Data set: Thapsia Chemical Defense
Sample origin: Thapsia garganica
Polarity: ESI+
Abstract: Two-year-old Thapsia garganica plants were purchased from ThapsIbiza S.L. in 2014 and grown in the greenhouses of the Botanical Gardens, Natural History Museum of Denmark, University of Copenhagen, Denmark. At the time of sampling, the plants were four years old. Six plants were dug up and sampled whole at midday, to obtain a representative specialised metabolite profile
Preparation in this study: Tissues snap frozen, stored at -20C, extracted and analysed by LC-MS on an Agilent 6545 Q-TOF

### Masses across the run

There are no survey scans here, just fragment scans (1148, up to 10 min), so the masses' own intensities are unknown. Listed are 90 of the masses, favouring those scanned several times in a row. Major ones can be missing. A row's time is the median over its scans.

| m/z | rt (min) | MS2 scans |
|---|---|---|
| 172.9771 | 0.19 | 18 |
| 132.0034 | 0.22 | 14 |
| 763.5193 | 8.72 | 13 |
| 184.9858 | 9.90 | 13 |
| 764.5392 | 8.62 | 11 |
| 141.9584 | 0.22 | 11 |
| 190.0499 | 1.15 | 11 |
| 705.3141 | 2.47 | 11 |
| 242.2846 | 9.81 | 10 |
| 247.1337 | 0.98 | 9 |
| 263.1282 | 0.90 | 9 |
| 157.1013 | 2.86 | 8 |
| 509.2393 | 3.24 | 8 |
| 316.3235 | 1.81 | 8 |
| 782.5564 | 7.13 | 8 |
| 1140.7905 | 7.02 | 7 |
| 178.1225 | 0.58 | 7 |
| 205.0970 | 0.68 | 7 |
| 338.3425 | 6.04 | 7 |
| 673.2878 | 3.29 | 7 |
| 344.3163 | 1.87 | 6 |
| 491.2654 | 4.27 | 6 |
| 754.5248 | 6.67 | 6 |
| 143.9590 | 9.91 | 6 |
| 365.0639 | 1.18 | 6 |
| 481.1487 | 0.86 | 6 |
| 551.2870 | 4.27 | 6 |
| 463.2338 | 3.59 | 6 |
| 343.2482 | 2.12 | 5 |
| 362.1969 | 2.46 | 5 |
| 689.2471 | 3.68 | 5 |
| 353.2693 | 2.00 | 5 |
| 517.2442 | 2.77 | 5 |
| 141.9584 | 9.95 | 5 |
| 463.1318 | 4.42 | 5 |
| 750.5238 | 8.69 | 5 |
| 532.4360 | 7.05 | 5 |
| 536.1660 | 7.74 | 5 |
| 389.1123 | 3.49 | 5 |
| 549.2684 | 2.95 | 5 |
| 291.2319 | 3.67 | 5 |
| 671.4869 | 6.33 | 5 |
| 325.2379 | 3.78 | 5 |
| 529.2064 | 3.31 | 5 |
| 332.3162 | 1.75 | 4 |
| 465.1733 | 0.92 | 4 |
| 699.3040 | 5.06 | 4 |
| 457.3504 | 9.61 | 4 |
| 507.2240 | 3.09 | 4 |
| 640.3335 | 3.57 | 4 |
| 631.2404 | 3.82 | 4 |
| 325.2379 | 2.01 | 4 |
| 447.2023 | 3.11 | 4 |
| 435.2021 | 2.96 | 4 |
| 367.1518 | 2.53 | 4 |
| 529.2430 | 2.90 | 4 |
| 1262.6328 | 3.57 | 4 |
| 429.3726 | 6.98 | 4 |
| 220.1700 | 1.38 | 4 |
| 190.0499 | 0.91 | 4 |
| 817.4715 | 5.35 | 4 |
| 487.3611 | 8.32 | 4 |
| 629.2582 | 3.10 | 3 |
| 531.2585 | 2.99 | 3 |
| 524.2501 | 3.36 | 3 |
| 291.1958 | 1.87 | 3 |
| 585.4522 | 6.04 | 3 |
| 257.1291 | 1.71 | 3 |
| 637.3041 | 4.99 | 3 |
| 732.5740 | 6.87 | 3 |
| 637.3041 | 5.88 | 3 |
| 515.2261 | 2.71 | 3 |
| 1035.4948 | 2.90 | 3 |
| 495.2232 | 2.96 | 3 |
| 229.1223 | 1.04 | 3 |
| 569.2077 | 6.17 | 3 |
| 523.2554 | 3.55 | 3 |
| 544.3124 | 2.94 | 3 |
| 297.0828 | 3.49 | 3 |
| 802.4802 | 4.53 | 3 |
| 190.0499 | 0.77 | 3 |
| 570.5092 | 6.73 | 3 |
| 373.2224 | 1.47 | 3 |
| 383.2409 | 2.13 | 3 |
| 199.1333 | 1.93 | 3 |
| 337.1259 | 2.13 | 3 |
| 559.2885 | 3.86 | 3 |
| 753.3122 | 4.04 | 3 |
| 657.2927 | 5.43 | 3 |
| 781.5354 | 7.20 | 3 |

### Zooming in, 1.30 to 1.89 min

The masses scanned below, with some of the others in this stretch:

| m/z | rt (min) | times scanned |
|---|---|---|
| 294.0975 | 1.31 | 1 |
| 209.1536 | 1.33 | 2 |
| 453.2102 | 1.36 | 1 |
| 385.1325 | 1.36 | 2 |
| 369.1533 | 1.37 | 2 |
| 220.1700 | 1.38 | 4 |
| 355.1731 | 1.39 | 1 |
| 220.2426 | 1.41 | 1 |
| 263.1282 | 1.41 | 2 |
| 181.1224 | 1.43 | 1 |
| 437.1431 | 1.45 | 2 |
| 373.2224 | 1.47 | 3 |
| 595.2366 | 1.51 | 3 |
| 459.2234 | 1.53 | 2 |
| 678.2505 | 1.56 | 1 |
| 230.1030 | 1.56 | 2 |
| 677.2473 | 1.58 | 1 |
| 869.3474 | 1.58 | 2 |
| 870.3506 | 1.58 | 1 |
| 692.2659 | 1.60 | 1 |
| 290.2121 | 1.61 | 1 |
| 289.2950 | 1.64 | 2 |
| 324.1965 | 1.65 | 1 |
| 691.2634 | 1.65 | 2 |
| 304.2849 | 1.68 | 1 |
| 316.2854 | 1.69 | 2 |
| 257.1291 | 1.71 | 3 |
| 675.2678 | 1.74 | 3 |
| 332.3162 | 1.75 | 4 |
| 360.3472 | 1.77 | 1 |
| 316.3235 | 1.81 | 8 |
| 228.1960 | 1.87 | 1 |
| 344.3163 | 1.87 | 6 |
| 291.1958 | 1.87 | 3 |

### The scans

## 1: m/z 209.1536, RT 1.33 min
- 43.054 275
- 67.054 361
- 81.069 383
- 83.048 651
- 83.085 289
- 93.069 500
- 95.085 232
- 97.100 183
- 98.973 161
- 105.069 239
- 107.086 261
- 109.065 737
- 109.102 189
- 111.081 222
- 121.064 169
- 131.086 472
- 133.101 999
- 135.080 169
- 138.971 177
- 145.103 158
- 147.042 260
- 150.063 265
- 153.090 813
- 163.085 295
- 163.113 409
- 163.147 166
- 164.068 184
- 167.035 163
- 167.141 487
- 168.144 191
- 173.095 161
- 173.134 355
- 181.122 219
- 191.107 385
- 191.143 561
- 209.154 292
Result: Ion formula C13H21O2+; adduct and structure open.
Peaks: 43.054: C3H7+ | 67.054: C5H7+ | 81.069: C6H9+ | 83.048: C5H7O+ | 83.085: C6H11+ | 93.069: C7H9+ | 95.085: C7H11+ | 97.100: C7H13+ | 105.069: C8H9+ | 107.086: C8H11+ | 109.065: C7H9O+ | 109.102: C8H13+ | 111.081: C7H11O+ (loss of C6H10O) | 121.064: C8H9O+ (loss of C5H12O) | 131.086: C10H11+ | 133.101: C10H13+ (loss of C3H8O2) | 135.080: C9H11O+ (loss of C4H10O) | 153.090: C9H13O2+ (loss of C4H8) | 163.147: C12H19+ (loss of CH2O2) | 167.141: C11H19O+ (loss of C2H2O) | 181.122: C11H17O2+ (loss of C2H4) | 191.143: C13H19O+ (loss of H2O) | 209.154: precursor

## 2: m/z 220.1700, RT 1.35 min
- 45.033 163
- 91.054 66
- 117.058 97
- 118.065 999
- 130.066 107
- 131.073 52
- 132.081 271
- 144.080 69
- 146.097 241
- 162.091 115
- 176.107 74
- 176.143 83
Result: Likely formula C14H21NO ([M+H]+, ion C14H22NO+).
Peaks: 45.033: C2H5O+ | 91.054: C7H7+ | 118.065: C8H8N+ | 132.081: C9H10N+ (loss of C5H12O) | 146.097: C10H12N+ (loss of C4H10O) | 162.091: C10H12NO+ (loss of C4H10) | 176.107: C11H14NO+ (loss of C3H8) | 176.143: C12H18N+ (loss of C2H4O)

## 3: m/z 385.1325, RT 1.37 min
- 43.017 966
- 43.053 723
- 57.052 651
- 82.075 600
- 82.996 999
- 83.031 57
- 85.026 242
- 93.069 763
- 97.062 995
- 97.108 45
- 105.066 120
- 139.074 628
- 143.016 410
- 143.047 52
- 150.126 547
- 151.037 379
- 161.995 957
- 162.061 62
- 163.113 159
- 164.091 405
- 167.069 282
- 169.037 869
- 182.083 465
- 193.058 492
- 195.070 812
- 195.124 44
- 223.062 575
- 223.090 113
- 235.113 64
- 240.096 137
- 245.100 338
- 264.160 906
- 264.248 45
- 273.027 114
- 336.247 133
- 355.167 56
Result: By mass alone: 43.053 C3H7+, 43.017 C2H3O+.

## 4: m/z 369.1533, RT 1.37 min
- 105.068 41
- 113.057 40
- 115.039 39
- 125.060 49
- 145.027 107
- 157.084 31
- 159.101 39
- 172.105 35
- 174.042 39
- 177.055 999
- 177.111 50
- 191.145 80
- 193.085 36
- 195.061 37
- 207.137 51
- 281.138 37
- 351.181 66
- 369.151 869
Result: Best ion formula, uncertain: C18H25O8+. A better scan would help confirm this.
Peaks: 125.060: C7H9O2+ | 145.027: C9H5O2+ | 177.055: C10H9O3+ | 177.111: C8H17O4+ | 207.137: C13H19O2+ | 369.151: precursor

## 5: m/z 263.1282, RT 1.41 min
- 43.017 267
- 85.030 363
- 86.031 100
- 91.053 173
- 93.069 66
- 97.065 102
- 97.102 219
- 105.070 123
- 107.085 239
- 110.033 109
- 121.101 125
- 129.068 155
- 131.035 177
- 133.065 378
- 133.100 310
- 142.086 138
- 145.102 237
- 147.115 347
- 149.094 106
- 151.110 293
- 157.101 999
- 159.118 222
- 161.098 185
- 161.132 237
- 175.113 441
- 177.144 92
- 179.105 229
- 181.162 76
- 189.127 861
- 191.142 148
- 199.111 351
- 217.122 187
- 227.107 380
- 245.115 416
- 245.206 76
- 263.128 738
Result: Likely formula C15H18O4 ([M+H]+, ion C15H19O4+).
Peaks: 43.017: C2H3O+ | 93.069: C7H9+ | 97.065: C6H9O+ | 97.102: C7H13+ | 105.070: C8H9+ | 107.085: C8H11+ | 121.101: C9H13+ | 129.068: C10H9+ | 133.065: C9H9O+ | 133.100: C10H13+ | 145.102: C11H13+ | 147.115: C11H15+ | 151.110: C10H15O+ | 157.101: C12H13+ | 161.132: C12H17+ | 189.127: C13H17O+ (loss of C2H2O3) | 191.142: C13H19O+ (loss of C2O3) | 199.111: C14H15O+ (loss of CH2O2 + H2O) | 217.122: C14H17O2+ (loss of CH2O2) | 227.107: C15H15O2+ (loss of 2 H2O) | 245.115: C15H17O3+ (loss of H2O) | 263.128: precursor

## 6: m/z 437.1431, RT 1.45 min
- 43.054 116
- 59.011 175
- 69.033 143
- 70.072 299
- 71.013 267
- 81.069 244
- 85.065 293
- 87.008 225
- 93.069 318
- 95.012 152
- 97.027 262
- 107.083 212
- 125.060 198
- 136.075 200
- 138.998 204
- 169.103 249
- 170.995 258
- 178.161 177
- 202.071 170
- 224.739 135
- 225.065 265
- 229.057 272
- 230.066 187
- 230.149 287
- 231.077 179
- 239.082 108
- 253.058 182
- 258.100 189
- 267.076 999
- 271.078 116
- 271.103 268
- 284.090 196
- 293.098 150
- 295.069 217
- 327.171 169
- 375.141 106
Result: Best ion formula, uncertain: C19H26NaO10+. A better scan would help confirm this.
Ranked candidates for C19H26O10 [M+Na]+: CC(O)(CC(=O)O)CC(=O)OCC1OC(OCc2ccccc2)C(O)C(O)C1O, p=12% | not listed, p=88%
Peaks: 43.054: C3H7+ | 69.033: C4H5O+ | 71.013: C3H3O2+ | 81.069: C6H9+ | 85.065: C5H9O+ | 87.008: C3H3O3+ | 93.069: C7H9+ | 95.012: C5H3O2+ | 97.027: C5H5O2+ | 125.060: C7H9O2+ | 271.078: C10H16NaO7+ | 271.103: C9H19O9+ | 284.090: C13H16O7+• | 293.098: C13H18NaO6+ | 375.141: C18H24NaO7+ (loss of CH2O3)

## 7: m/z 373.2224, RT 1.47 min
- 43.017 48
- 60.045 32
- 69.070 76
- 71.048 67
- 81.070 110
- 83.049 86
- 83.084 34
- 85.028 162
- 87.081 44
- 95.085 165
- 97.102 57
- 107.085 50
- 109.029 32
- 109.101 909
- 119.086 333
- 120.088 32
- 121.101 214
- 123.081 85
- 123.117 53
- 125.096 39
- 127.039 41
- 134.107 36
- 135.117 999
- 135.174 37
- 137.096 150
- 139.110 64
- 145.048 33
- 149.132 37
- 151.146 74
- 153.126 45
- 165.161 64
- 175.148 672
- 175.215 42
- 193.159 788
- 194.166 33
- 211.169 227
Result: Likely formula C19H32O7 ([M+H]+, ion C19H33O7+).
Ranked candidates for C19H32O7 [M+H]+: CC1=CC(=O)CC(C)(C)C1CCC(C)OC1OC(CO)C(O)C(O)C1O, p=12% | not listed, p=88%
Peaks: 43.017: C2H3O+ | 69.070: C5H9+ | 71.048: C4H7O+ | 81.070: C6H9+ | 83.049: C5H7O+ | 85.028: C4H5O2+ | 87.081: C5H11O+ | 95.085: C7H11+ | 107.085: C8H11+ | 109.101: C8H13+ | 119.086: C9H11+ | 121.101: C9H13+ | 123.081: C8H11O+ | 123.117: C9H15+ | 127.039: C6H7O3+ | 135.117: C10H15+ | 137.096: C9H13O+ | 139.110: C9H15O+ | 153.126: C10H17O+ | 175.148: C13H19+ | 193.159: C13H21O+ | 211.169: C13H23O2+

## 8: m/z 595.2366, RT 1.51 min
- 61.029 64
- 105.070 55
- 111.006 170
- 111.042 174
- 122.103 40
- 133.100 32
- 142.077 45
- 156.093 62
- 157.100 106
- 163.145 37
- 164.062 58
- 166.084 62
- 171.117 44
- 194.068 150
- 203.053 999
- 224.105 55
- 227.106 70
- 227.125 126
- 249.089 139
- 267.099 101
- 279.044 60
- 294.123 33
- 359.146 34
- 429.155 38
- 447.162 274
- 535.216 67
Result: Likely formula C27H40O13 ([M+Na]+, ion C27H40NaO13+).
Peaks: 61.029: C2H5O2+ | 105.070: C8H9+ | 111.006: C3H4NaO3+ | 111.042: C4H8NaO2+ | 157.100: C12H13+ | 171.117: C13H15+ | 194.068: C12H11NaO+• | 227.106: C15H15O2+ | 447.162: C21H28NaO9+

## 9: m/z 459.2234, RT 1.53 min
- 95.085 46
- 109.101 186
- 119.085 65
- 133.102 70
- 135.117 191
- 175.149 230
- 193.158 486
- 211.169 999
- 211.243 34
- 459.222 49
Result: [M+H]+ of C22H34O10; a weak lead is CC1=CC(=O)CC(C)(C)C1CCC(C)OC1OC(COC(=O)CC(=O)O)C(O)C(O)C1O or something close to it. Likely class: Fatty Acyls.
Peaks: 95.085: C7H11+ | 109.101: C8H13+ | 119.085: C9H11+ | 133.102: C10H13+ | 135.117: C10H15+ | 175.149: C13H19+ | 193.158: C13H21O+ | 211.169: C13H23O2+ | 459.222: precursor

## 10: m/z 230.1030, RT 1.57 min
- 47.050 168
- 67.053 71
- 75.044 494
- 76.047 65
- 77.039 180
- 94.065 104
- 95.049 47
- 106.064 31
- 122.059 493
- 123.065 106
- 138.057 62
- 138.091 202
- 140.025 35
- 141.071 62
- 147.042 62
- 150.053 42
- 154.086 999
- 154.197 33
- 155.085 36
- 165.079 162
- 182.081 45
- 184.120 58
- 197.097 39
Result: Best ion formula, uncertain: C10H16NO5+.
Peaks: 47.050: C2H7O+ | 67.053: C5H7+ | 75.044: C3H7O2+ | 77.039: C6H5+ | 94.065: C6H8N+ | 95.049: C6H7O+ | 122.059: C7H8NO+ | 138.091: C8H12NO+ (loss of C2H4O4) | 154.086: C8H12NO2+ (loss of C2H4O3) | 165.079: C9H11NO2+• | 182.081: C9H12NO3+ (loss of CH4O2)

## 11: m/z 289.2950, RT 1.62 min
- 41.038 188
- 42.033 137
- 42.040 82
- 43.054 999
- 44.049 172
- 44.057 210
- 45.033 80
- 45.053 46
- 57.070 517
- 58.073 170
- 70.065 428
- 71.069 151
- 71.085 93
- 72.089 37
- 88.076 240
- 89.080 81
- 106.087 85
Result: By mass alone: 88.076 C4H10NO+, 71.085 C5H11+, 70.065 C4H8N+, 57.070 C4H9+, 45.033 C2H5O+, 44.049 C2H6N+, 43.054 C3H7+, 42.033 C2H4N+, 41.038 C3H5+.

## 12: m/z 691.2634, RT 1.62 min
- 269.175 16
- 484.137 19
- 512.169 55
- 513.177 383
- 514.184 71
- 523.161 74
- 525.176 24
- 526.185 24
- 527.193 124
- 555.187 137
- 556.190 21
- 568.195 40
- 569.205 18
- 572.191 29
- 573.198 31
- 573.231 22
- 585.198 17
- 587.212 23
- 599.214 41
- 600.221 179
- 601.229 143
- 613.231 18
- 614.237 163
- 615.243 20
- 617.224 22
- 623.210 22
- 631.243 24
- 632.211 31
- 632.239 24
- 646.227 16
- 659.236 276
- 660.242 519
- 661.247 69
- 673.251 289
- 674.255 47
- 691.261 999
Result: Precursor loses H2O to 673.251, CH4O to 659.236. Candidate ion formulas, none certain: C34H43O15+ 0.53. The first would be C34H42O15 as [M+H]+. If C34H43O15+: assigned ions: 673.251 C34H41O14+, 659.236 C33H39O14+, 623.210 C33H35O12+, 617.224 C31H37O13+, 601.229 C31H37O12+, 599.214 C31H35O12+, 587.212 C30H35O12+, 573.231 C30H37O11+, 573.198 C29H33O12+, 555.187 C29H31O11+, 525.176 C28H29O10+, 523.161 C21H31O15+.

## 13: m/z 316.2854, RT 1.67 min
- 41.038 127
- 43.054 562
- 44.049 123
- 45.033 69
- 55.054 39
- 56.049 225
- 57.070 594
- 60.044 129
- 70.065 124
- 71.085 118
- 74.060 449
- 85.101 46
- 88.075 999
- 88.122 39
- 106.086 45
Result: Likely formula C18H37NO3 ([M+H]+, ion C18H38NO3+).
Peaks: 41.038: C3H5+ | 43.054: C3H7+ | 44.049: C2H6N+ | 45.033: C2H5O+ | 56.049: C3H6N+ | 57.070: C4H9+ | 60.044: C2H6NO+ | 70.065: C4H8N+ | 71.085: C5H11+ | 74.060: C3H8NO+ | 85.101: C6H13+ | 88.075: C4H10NO+ | 106.086: C4H12NO2+

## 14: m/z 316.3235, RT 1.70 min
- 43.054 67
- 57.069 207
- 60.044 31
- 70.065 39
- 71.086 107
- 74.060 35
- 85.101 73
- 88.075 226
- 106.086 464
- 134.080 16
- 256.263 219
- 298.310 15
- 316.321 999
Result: Likely formula C19H41NO2 ([M+H]+, ion C19H42NO2+).
Peaks: 43.054: C3H7+ | 57.069: C4H9+ | 60.044: C2H6NO+ | 70.065: C4H8N+ | 71.086: C5H11+ | 74.060: C3H8NO+ | 85.101: C6H13+ | 88.075: C4H10NO+ | 106.086: C4H12NO2+ | 256.263: C16H34NO+ (loss of C3H8O) | 316.321: precursor

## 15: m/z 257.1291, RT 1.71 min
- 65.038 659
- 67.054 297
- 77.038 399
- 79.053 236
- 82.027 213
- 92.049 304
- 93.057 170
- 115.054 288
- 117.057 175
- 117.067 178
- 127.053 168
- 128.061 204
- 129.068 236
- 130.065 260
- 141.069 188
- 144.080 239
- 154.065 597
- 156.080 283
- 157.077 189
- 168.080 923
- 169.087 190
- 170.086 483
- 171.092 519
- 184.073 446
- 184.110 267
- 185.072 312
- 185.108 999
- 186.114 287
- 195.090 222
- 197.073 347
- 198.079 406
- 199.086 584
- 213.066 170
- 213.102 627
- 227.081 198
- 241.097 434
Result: By mass alone: 144.080 C10H10N+, 141.069 C11H9+, 130.065 C9H8N+, 115.054 C9H7+, 92.049 C6H6N+, 67.054 C5H7+, 65.038 C5H5+. Candidate ion formulas, none certain: C15H17N2O2+ 0.37.

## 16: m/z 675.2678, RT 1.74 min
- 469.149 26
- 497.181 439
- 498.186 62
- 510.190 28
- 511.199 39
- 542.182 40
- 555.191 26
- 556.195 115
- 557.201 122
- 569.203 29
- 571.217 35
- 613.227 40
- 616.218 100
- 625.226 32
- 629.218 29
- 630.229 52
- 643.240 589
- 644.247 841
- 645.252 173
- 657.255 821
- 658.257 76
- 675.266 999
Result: Precursor loses H2O to 657.255, CH4O to 643.240. Candidate ion formulas, none certain: C38H40N2NaO8+ 0.65; C34H43O14+ 0.30. The first would be C38H40N2O8 as [M+Na]+. If C38H40N2NaO8+: peaks explained: 657.255 C38H38N2NaO7+, 643.240 C37H36N2NaO7+, 557.201 C33H30N2NaO5+, 542.182 C31H28NO8+, 497.181 C31H26N2NaO3+.

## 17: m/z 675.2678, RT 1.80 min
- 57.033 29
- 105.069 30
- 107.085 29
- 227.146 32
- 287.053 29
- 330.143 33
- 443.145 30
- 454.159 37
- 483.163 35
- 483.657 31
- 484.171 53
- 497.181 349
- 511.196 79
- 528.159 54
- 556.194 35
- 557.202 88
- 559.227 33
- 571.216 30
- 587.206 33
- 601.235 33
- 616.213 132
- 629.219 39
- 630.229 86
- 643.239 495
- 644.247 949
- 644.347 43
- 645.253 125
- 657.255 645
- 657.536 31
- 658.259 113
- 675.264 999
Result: Precursor loses H2O to 657.255, CH4O to 643.239. Candidate ion formulas, none certain: C32H40FN4O11+ 0.74; C34H43O14+ 0.16. The first would be C32H39FN4O11 as [M+H]+. If C32H40FN4O11+: fragments: 657.255 C32H38FN4O10+, 643.239 C31H36FN4O10+, 629.219 C30H34FN4O10+, 616.213 C31H35FNO11+.

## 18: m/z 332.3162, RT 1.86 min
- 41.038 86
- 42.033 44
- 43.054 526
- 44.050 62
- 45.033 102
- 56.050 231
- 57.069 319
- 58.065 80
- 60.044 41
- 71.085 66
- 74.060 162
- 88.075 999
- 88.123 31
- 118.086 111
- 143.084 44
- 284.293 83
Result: Likely formula C19H41NO3 ([M+H]+, ion C19H42NO3+).
Ranked candidates for C19H41NO3 [M+H]+: CCCCCCCCCCCCCCC[N+]([O-])(CCO)CCO (in silico), p=16% | not listed, p=84%
Peaks: 41.038: C3H5+ | 42.033: C2H4N+ | 43.054: C3H7+ | 44.050: C2H6N+ | 45.033: C2H5O+ | 56.050: C3H6N+ | 57.069: C4H9+ | 58.065: C3H8N+ | 60.044: C2H6NO+ | 71.085: C5H11+ | 74.060: C3H8NO+ | 88.075: C4H10NO+ | 118.086: C5H12NO2+ | 284.293: C18H38NO+ (loss of CH4O2)

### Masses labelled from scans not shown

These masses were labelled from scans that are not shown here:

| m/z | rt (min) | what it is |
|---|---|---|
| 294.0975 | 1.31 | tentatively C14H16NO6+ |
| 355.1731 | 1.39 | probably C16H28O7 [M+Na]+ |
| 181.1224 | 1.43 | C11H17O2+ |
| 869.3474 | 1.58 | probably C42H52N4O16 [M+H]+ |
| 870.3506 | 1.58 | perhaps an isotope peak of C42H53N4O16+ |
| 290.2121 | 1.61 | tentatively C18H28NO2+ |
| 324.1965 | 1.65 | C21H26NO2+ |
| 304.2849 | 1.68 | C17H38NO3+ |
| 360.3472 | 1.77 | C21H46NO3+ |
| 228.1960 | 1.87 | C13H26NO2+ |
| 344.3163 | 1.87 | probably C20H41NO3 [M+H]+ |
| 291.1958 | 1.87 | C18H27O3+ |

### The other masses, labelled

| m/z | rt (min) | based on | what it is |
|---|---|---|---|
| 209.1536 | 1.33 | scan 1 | C13H21O2+ |
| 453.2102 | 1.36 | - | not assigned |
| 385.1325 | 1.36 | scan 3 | not assigned |
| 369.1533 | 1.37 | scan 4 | tentatively C18H25O8+ |
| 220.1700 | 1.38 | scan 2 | probably C14H21NO [M+H]+ |
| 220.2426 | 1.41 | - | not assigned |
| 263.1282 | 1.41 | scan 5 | probably C15H18O4 [M+H]+ |
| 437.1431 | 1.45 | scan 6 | tentatively C19H26NaO10+ |
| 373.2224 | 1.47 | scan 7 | probably C19H32O7 [M+H]+ |
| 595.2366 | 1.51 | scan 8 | probably C27H40O13 [M+Na]+ |
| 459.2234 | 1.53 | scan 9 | tentatively CC1=CC(=O)CC(C)(C)C1CCC(C)OC1OC(COC(=O)CC(=O)O)C(O)C(O)C1O or an isomer, C22H34O10 [M+H]+ |
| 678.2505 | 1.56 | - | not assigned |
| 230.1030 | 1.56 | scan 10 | tentatively C10H16NO5+ |
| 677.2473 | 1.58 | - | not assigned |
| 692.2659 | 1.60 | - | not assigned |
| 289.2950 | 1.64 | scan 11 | not assigned |
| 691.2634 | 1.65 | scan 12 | not assigned |
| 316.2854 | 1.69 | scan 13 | probably C18H37NO3 [M+H]+ |
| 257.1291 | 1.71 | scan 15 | not assigned |
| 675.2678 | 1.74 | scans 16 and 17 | not assigned |
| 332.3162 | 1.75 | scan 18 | probably C19H41NO3 [M+H]+ |
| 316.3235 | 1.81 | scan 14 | probably C19H41NO2 [M+H]+ |